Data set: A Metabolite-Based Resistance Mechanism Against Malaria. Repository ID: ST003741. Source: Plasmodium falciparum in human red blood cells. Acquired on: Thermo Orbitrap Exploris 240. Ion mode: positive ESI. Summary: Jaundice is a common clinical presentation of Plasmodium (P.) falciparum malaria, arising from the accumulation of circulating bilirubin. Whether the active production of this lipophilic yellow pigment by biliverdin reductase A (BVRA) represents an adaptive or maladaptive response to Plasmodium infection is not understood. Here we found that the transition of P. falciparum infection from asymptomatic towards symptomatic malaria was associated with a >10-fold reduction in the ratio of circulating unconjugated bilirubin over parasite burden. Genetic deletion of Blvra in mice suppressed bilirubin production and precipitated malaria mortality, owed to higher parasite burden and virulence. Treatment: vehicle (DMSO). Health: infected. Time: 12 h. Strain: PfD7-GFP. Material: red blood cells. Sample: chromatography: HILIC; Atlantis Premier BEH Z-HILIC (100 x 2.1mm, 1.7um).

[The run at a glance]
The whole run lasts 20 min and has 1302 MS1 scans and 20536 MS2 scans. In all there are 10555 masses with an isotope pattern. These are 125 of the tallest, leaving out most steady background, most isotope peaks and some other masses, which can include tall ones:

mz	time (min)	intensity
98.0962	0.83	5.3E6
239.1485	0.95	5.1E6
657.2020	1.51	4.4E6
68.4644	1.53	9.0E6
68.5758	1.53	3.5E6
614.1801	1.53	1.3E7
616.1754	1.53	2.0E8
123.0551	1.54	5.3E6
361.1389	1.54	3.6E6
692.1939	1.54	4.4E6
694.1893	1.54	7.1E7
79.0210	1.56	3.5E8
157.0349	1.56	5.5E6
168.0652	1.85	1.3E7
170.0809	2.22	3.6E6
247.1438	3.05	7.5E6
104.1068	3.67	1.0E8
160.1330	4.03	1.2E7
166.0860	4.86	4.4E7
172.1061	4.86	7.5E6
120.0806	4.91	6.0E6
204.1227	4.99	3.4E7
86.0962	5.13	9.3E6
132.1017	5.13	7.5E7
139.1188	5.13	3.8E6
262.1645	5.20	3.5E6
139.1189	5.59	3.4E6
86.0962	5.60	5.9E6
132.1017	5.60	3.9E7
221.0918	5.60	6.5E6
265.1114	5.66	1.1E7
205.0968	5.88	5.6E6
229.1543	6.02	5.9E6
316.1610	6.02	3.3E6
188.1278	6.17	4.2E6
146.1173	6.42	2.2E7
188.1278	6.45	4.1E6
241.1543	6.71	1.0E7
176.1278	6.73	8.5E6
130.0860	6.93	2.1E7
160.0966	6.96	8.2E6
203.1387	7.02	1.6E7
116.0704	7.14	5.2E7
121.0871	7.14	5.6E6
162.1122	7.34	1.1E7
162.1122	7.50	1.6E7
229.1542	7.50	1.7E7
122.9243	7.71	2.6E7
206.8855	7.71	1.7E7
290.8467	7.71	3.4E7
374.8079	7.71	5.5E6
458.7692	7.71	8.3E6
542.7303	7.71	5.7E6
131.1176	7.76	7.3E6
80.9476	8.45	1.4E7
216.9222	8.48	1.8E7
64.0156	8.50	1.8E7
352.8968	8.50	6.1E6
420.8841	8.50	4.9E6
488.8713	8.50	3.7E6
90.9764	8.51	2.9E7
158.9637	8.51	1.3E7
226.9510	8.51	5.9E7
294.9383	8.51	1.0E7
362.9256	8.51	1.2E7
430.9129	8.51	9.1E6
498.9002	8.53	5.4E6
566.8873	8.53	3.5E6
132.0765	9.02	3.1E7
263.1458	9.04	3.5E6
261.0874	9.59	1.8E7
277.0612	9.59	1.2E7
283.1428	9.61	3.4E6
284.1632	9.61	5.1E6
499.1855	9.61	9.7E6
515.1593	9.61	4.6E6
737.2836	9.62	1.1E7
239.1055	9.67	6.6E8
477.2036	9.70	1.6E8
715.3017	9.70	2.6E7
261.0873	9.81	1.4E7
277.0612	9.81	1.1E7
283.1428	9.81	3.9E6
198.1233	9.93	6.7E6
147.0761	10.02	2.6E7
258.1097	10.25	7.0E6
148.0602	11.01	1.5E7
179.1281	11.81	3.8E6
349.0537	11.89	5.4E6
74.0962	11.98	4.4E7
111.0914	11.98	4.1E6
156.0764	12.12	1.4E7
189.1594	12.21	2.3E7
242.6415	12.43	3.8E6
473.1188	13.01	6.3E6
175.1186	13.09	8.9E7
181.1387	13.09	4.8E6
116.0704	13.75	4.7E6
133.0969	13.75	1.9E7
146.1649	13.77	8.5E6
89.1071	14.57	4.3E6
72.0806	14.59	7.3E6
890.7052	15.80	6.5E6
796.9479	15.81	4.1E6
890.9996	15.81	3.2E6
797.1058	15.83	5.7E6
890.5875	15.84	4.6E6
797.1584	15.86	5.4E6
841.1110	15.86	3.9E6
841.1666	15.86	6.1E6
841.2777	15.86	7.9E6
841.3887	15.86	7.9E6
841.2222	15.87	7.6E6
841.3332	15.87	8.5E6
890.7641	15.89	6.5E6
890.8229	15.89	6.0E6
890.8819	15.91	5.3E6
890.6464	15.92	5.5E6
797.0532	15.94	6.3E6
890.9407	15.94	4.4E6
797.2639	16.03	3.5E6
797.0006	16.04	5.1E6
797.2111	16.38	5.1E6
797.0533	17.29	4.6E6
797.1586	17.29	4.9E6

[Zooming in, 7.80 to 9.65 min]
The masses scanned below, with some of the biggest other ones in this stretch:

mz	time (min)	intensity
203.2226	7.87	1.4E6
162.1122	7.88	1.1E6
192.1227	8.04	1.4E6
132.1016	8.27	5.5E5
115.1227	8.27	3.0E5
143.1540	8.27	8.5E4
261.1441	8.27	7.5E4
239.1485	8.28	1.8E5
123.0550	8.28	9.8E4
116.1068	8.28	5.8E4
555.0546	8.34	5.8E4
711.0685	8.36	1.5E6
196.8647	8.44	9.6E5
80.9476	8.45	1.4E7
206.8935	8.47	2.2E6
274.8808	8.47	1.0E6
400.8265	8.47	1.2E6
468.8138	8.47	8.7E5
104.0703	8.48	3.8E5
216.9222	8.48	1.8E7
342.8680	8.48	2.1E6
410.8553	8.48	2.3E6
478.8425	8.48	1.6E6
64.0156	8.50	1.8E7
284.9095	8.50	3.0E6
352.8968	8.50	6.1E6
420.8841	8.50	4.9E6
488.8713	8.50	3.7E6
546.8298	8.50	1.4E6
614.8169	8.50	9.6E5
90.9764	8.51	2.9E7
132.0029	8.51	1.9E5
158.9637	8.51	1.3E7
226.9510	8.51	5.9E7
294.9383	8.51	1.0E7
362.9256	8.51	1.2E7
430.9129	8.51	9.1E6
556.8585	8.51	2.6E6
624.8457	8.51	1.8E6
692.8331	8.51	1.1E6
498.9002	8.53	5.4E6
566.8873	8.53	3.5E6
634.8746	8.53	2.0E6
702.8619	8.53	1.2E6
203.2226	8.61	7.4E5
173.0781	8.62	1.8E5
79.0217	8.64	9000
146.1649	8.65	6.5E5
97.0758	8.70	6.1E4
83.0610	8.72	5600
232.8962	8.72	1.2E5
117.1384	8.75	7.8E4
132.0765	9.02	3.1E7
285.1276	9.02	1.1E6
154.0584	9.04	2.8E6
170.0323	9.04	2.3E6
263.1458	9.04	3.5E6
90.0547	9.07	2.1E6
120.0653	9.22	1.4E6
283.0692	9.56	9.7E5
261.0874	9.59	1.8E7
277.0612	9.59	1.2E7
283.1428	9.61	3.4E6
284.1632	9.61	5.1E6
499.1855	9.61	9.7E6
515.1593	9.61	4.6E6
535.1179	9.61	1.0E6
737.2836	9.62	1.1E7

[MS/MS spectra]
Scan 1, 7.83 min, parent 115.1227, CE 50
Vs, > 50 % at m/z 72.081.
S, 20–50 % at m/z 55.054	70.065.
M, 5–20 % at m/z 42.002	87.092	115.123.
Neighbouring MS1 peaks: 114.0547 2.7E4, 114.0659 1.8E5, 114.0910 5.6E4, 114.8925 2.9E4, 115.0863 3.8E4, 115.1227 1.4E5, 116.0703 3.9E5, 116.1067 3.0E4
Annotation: C6H15N2+; most likely C6H14N2 as [M+H]+. No structure assigned. Confidence 0.74.
Ranked candidates for C6H14N2 [M+H]+: 2,4,5-trimethylimidazolidine, CC1NC(C)C(C)N1, p=0.05 | 2-methyl-1,3-diazepane, CC1NCCCCN1, p=0.04 | N'-ethenylbutane-1,4-diamine, C=CNCCCCN, p=0.04 | 2-(aziridin-1-yl)-2-methylpropan-1-amine, CC(C)(CN)N1CC1, p=0.03 | something else, p=0.84
Annotated peaks: 115.123 = precursor | 87.092 = C4H11N2+ (C2H4 lost) | 72.081 = C4H10N+ (C2H5N lost) | 70.065 = C4H8N+ (C2H7N lost) | 55.054 = C4H7+ (C2H8N2 lost)

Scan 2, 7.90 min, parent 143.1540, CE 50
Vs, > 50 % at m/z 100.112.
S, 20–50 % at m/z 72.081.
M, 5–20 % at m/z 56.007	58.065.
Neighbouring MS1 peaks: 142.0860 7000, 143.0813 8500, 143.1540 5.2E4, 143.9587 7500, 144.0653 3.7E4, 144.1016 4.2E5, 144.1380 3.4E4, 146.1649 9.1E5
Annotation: Composition C8H19N2+; not identified further. Confidence 1.00.
Annotated peaks: 100.112 = C6H14N+ (C2H5N lost) | 72.081 = C4H10N+ (C4H9N lost) | 58.065 = C3H8N+ (C5H11N lost)

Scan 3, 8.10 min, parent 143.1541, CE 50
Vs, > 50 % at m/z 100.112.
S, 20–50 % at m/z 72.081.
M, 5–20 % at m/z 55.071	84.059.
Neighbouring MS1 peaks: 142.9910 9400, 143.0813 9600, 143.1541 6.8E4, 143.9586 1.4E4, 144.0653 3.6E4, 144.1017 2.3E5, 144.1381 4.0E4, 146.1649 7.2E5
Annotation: C8H19N2+; most likely C8H18N2 as [M+H]+. No structure assigned. Confidence 0.80.
Annotated peaks: 100.112 = C6H14N+ (C2H5N lost) | 72.081 = C4H10N+ (C4H9N lost)

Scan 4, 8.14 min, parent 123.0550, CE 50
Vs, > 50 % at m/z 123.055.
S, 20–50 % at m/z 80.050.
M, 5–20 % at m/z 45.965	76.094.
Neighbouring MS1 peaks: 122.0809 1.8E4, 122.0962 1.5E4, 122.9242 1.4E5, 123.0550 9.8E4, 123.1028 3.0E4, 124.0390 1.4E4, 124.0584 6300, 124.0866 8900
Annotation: C6H7N2O+; most likely C6H6N2O as [M+H]+. No structure assigned. Confidence 0.83. The spectrum may be mixed.
Ranked candidates for C6H6N2O [M+H]+: Nicotinamide, NC(=O)c1cccnc1, p=0.43 | Isonicotinamide, NC(=O)c1ccncc1, p=0.09 | 4H-pyrrolo[1,2-e][1,2,5]oxadiazine, C1=NOc2cccn2C1, p=0.08 | something else, p=0.40
Annotated peaks: 123.055 = precursor | 80.050 = C5H6N+ (HNCO lost)

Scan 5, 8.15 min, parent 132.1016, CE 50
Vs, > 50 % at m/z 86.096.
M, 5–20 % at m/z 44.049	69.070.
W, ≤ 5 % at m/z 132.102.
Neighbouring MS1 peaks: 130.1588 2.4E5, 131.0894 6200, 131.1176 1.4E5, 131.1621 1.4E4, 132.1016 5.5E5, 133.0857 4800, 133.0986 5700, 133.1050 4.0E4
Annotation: [M+H]+ of C6H13NO2; probably Leucine, CC(C)CC(N)C(=O)O or a near isomer. Confidence 0.82. Class: Carboxylic acids and derivatives.
Annotated peaks: 132.102 = precursor | 86.096 = C5H12N+ (CH2O2 lost) | 69.070 = C5H9+ (CH5NO2 lost) | 44.049 = C2H6N+ (C4H8O2 lost)

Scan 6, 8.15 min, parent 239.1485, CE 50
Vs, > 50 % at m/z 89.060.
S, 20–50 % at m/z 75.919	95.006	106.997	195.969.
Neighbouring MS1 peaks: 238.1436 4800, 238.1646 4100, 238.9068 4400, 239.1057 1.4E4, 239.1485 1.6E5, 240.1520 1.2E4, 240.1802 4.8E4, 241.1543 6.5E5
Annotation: Composition C10H23O6+; not identified further. Confidence 0.93.
Ranked candidates for C10H22O6 [M+H]+: pentaethylene glycol, OCCOCCOCCOCCOCCO, p=0.42 | something else, p=0.58
Annotated peaks: 106.997 = C2H3O5+ | 89.060 = C4H9O2+

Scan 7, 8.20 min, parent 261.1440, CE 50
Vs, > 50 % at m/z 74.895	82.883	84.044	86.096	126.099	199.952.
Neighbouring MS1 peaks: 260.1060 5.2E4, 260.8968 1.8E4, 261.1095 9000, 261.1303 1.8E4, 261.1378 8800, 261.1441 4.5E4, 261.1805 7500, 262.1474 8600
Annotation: Best ion formula, uncertain: C11H21N2O5+. This scan alone may not settle the call. The spectrum may be mixed.

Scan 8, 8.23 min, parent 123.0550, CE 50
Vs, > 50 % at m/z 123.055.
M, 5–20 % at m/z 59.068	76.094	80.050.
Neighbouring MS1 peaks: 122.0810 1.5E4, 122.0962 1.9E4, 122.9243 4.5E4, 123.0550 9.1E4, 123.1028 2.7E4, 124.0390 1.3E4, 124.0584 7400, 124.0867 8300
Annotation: C6H7N2O+; most likely C6H6N2O as [M+H]+. No structure assigned.

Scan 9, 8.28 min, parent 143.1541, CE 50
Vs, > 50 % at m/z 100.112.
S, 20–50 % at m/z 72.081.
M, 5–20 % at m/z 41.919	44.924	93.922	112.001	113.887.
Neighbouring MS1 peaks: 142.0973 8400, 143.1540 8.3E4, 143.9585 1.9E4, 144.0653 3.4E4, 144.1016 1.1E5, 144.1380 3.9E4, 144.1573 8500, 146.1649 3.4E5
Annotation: Composition C8H19N2+; not identified further. Confidence 0.99.
Annotated peaks: 100.112 = C6H14N+ (C2H5N lost) | 72.081 = C4H10N+ (C4H9N lost)

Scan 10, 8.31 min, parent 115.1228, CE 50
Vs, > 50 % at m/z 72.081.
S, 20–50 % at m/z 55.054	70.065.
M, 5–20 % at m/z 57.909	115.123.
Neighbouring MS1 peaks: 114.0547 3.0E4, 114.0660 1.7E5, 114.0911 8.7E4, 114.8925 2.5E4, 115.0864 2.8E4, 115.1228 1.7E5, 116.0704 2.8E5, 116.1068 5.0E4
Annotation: C6H15N2+; most likely C6H14N2 as [M+H]+. No structure assigned. Confidence 0.74.
Ranked candidates for C6H14N2 [M+H]+: 2,4,5-trimethylimidazolidine, CC1NC(C)C(C)N1, p=0.05 | 2-methyl-1,3-diazepane, CC1NCCCCN1, p=0.04 | N'-ethenylbutane-1,4-diamine, C=CNCCCCN, p=0.04 | 2-(aziridin-1-yl)-2-methylpropan-1-amine, CC(C)(CN)N1CC1, p=0.03 | something else, p=0.84
Annotated peaks: 115.123 = precursor | 72.081 = C4H10N+ (C2H5N lost) | 70.065 = C4H8N+ (C2H7N lost) | 55.054 = C4H7+ (C2H8N2 lost)

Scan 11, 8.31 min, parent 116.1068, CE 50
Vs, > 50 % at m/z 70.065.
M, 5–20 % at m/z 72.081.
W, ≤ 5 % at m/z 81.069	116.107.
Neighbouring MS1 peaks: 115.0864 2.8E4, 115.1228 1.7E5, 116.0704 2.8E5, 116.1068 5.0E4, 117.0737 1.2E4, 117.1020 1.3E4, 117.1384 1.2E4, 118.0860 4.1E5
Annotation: Composition C6H14NO+; not identified further. Confidence 0.99.
Annotated peaks: 116.107 = precursor | 72.081 = C4H10N+ (C2H4O lost) | 70.065 = C4H8N+ (C2H6O lost)

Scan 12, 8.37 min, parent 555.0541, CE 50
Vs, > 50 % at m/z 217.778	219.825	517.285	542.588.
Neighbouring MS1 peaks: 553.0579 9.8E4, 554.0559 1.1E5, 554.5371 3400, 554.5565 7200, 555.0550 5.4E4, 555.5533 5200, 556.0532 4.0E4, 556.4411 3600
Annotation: Reads as inorganic or metal-containing ion. Confidence 0.65.

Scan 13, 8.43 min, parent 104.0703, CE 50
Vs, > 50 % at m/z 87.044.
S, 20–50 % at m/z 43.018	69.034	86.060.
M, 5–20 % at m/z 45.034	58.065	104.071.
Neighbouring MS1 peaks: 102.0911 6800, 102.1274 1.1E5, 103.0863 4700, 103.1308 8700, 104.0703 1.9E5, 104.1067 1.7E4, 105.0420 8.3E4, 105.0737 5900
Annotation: Neutral formula C4H9NO2 ([M+H]+); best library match gamma-Aminobutyric acid, SMILES NCCCC(=O)O. No standard was run, so an isomer is possible.
Annotated peaks: 104.071 = precursor | 87.044 = C4H7O2+ (NH3 lost) | 86.060 = C4H8NO+ (H2O lost) | 69.034 = C4H5O+ (H2O + NH3 lost) | 58.065 = C3H8N+ (CH2O2 lost) | 45.034 = C2H5O+ (C2H5NO lost) | 43.018 = C2H3O+ (C2H7NO lost)

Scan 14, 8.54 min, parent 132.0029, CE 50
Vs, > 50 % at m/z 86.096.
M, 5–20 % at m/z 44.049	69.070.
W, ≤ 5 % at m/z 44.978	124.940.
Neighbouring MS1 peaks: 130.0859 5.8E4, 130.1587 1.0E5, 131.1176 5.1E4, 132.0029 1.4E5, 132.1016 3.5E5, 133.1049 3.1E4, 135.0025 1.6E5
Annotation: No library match. No formula scored well. The spectrum may be mixed.

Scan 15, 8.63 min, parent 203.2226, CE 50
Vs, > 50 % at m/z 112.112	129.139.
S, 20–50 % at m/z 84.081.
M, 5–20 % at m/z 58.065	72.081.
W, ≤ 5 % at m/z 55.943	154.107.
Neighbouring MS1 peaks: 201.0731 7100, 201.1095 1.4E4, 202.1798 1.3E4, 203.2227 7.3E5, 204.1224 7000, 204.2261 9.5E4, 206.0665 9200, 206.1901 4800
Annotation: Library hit: Spermine; C10H26N4; [M+H]+; NCCCNCCCCNCCCN. A positional isomer or stereoisomer could give the same spectrum. Class: Organic nitrogen compounds / Organonitrogen compounds.
Annotated peaks: 129.139 = C7H17N2+ (C3H10N2 lost) | 84.081 = C5H10N+ | 72.081 = C4H10N+ | 58.065 = C3H8N+

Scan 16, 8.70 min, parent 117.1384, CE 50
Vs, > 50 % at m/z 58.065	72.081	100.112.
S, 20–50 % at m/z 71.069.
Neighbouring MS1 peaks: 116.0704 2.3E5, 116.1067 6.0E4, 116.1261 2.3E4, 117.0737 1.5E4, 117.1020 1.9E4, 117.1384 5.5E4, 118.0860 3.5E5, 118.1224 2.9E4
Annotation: C6H17N2+; most likely C6H16N2 as [M+H]+. No structure assigned. Confidence 0.96.
Annotated peaks: 100.112 = C6H14N+ (NH3 lost) | 72.081 = C4H10N+ (C2H7N lost) | 58.065 = C3H8N+ (C3H9N lost)

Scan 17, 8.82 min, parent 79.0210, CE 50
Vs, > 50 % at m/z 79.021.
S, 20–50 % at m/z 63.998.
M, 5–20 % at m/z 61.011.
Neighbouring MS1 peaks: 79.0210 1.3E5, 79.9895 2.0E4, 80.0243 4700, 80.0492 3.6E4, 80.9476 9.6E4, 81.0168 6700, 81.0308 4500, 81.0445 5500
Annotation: Best structure, with high confidence: Dimethyl sulfoxide, C[S+](C)[O-] (C2H6OS, [M+H]+). Confidence 0.90.
Ranked candidates for C2H6OS [M+H]+: Dimethyl sulfoxide, C[S+](C)[O-], p=0.90 | something else, p=0.10
Annotated peaks: 79.021 = precursor | 61.011 = C2H5S+ (H2O lost)

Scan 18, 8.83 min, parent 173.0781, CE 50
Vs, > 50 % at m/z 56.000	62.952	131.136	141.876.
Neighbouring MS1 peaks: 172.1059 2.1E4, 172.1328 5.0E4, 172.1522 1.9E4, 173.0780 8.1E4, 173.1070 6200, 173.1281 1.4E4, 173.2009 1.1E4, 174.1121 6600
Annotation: Composition C6H14NaO4+; not identified further. Another ion of the same compound would help confirm this. Much of the strong signal is not assigned to this ion.

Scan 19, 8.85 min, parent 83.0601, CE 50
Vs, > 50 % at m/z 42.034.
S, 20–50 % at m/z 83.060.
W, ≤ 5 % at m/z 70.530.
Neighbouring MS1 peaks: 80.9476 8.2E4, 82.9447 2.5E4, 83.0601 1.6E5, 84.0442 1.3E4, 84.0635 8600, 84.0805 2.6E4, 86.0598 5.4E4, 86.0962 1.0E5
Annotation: Composition C4H7N2+; not identified further. This scan alone may not settle the call. Confidence 0.98.
Annotated peaks: 83.060 = precursor | 42.034 = C2H4N+ (C2H3N lost)

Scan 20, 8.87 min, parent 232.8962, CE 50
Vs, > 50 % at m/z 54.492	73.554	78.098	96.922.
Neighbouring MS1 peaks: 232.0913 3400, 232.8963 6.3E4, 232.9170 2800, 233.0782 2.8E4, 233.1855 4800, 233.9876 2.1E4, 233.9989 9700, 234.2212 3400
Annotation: Reads as salt cluster ion (C2O2ClF3Na2K+). This scan alone may not settle the call. Confidence 0.94.

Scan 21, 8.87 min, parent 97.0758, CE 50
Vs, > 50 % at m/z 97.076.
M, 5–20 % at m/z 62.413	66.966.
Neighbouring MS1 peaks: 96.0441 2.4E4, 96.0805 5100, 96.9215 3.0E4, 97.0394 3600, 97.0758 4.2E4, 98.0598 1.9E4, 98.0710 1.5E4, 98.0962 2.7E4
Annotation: Composition C5H9N2+; not identified further. This scan alone may not settle the call.

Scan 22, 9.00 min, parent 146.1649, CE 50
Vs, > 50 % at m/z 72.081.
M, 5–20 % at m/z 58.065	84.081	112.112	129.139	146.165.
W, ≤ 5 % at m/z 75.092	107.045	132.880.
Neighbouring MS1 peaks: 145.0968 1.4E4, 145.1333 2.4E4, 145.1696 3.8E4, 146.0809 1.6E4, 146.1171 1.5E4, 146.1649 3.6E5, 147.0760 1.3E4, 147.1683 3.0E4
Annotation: [M+H]+ of spermidine (C7H19N3); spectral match. NCCCCNCCCN. Class: Organic nitrogen compounds > Organonitrogen compounds.
Annotated peaks: 146.165 = precursor | 129.139 = C7H17N2+ (NH3 lost) | 75.092 = C3H11N2+ (C4H9N lost) | 72.081 = C4H10N+ (C3H10N2 lost) | 58.065 = C3H8N+ (C4H12N2 lost)

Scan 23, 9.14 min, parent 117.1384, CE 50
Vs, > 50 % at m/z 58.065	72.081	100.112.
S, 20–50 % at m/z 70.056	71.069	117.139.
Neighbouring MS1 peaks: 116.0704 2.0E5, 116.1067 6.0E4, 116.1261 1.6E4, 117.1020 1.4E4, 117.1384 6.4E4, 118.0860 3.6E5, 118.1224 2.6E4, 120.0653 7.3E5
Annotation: C6H17N2+; most likely C6H16N2 as [M+H]+. No structure assigned. Confidence 0.96. Class: Organonitrogen compounds.
Annotated peaks: 117.139 = precursor | 100.112 = C6H14N+ (NH3 lost) | 72.081 = C4H10N+ (C2H7N lost) | 58.065 = C3H8N+ (C3H9N lost)

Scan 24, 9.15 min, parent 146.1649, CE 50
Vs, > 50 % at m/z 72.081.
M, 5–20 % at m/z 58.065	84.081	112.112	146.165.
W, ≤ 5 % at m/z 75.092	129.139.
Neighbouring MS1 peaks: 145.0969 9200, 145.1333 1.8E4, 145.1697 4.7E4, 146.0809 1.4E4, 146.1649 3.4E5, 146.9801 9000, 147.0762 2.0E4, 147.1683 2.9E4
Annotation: Level 2: spermidine | C7H19N3 | [M+H]+ | NCCCCNCCCN No standard was run, so an isomer is possible. Compound class: Organic nitrogen compounds / Organonitrogen compounds.
Annotated peaks: 146.165 = precursor | 129.139 = C7H17N2+ (NH3 lost) | 75.092 = C3H11N2+ (C4H9N lost) | 72.081 = C4H10N+ (C3H10N2 lost) | 58.065 = C3H8N+ (C4H12N2 lost)

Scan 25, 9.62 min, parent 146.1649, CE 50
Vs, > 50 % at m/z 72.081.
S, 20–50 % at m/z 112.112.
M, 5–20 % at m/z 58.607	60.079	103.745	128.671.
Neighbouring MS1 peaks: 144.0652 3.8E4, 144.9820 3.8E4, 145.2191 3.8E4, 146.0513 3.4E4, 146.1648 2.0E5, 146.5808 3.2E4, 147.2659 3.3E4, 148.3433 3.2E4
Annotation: C7H20N3+; most likely C7H19N3 as [M+H]+. No structure assigned. Confidence 0.90. Class: Organonitrogen compounds.
Annotated peaks: 72.081 = C4H10N+ (C3H10N2 lost)

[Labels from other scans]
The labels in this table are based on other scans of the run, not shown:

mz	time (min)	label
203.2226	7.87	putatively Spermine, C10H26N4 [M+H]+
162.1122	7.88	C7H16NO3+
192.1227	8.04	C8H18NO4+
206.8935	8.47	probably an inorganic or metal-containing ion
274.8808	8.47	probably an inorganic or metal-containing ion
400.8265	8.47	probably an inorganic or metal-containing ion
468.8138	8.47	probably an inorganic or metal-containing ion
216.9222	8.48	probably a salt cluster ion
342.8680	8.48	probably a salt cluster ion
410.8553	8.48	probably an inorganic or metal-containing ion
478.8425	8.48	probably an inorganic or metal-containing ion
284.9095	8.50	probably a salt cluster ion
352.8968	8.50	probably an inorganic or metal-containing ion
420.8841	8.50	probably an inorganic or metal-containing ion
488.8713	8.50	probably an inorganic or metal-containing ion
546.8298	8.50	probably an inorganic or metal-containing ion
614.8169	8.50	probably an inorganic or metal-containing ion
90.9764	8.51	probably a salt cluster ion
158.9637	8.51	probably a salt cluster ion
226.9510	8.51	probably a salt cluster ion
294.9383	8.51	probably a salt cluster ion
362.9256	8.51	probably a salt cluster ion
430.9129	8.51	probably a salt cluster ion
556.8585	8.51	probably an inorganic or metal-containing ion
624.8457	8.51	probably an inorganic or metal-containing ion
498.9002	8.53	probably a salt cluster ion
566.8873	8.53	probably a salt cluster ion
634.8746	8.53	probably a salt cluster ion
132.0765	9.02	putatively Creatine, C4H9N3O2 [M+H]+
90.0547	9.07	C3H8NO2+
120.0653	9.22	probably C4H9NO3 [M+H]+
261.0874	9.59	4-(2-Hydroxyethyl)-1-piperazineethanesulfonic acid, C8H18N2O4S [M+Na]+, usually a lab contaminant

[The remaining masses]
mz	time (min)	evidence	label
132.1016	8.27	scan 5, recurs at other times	likely Leucine or an isomer, C6H13NO2 [M+H]+ (perhaps background, or a peak's tail)
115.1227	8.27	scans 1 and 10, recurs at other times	probably C6H14N2 [M+H]+ (perhaps background, or a peak's tail)
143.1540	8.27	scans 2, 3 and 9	probably C8H18N2 [M+H]+
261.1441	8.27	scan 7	tentatively C11H21N2O5+ (the spectrum may be mixed)
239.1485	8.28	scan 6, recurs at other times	C10H23O6+ (perhaps background, or a peak's tail)
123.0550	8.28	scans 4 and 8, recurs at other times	probably C6H6N2O [M+H]+ (the spectrum may be mixed) (perhaps background, or a peak's tail)
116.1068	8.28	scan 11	C6H14NO+
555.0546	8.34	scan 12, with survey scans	probably an isotope peak of 553.0577
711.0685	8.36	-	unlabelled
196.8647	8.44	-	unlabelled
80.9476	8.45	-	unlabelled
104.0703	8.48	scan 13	putatively gamma-Aminobutyric acid, C4H9NO2 [M+H]+
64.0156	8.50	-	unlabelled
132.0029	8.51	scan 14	unlabelled
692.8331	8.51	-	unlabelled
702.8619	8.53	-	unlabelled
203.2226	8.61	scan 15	putatively Spermine, C10H26N4 [M+H]+
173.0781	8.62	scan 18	probably C6H14NaO4+ (the spectrum may be mixed)
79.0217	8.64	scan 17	Dimethyl sulfoxide, C2H6OS [M+H]+, usually a lab contaminant
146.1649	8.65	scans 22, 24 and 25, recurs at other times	putatively spermidine, C7H19N3 [M+H]+ (perhaps background, or a peak's tail)
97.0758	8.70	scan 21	probably C5H9N2+
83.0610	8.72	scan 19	probably C4H7N2+
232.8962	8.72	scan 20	probably a salt cluster ion
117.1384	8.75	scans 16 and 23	probably C6H16N2 [M+H]+
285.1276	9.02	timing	probably [2M+Na]+ of the molecule that gives 132.0765 (putatively Creatine)
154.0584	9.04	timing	probably [M+Na]+ of the molecule that gives 132.0765 (putatively Creatine)
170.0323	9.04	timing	probably [M+K]+ of the molecule that gives 132.0765 (putatively Creatine)
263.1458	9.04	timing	probably [2M+H]+ of the molecule that gives 132.0765 (putatively Creatine)
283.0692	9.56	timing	probably [M+2Na-H]+ of the molecule that gives 261.0874 (C8H18N2O4S), usually a lab contaminant
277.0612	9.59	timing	probably [M+K]+ of the molecule that gives 261.0874 (C8H18N2O4S), usually a lab contaminant
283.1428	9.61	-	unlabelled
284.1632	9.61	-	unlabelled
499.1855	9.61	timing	probably [2M+Na]+ of the molecule that gives 261.0874 (C8H18N2O4S), usually a lab contaminant
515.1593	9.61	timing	probably [2M+K]+ of the molecule that gives 261.0874 (C8H18N2O4S), usually a lab contaminant
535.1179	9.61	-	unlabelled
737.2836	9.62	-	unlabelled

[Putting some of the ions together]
- At 9.02 min, 5 masses probably come from one molecule, putatively Creatine (C4H9N3O2): 132.0765 [M+H]+, 154.0584 [M+Na]+, 170.0323 [M+K]+, 263.1458 [2M+H]+ and 285.1276 [2M+Na]+.
- At 9.59 min, 5 masses probably come from one molecule, 4-(2-Hydroxyethyl)-1-piperazineethanesulfonic acid (C8H18N2O4S), usually a lab contaminant: 261.0874 [M+Na]+, 277.0612 [M+K]+, 283.0692 [M+2Na-H]+, 499.1855 [2M+Na]+ and 515.1593 [2M+K]+.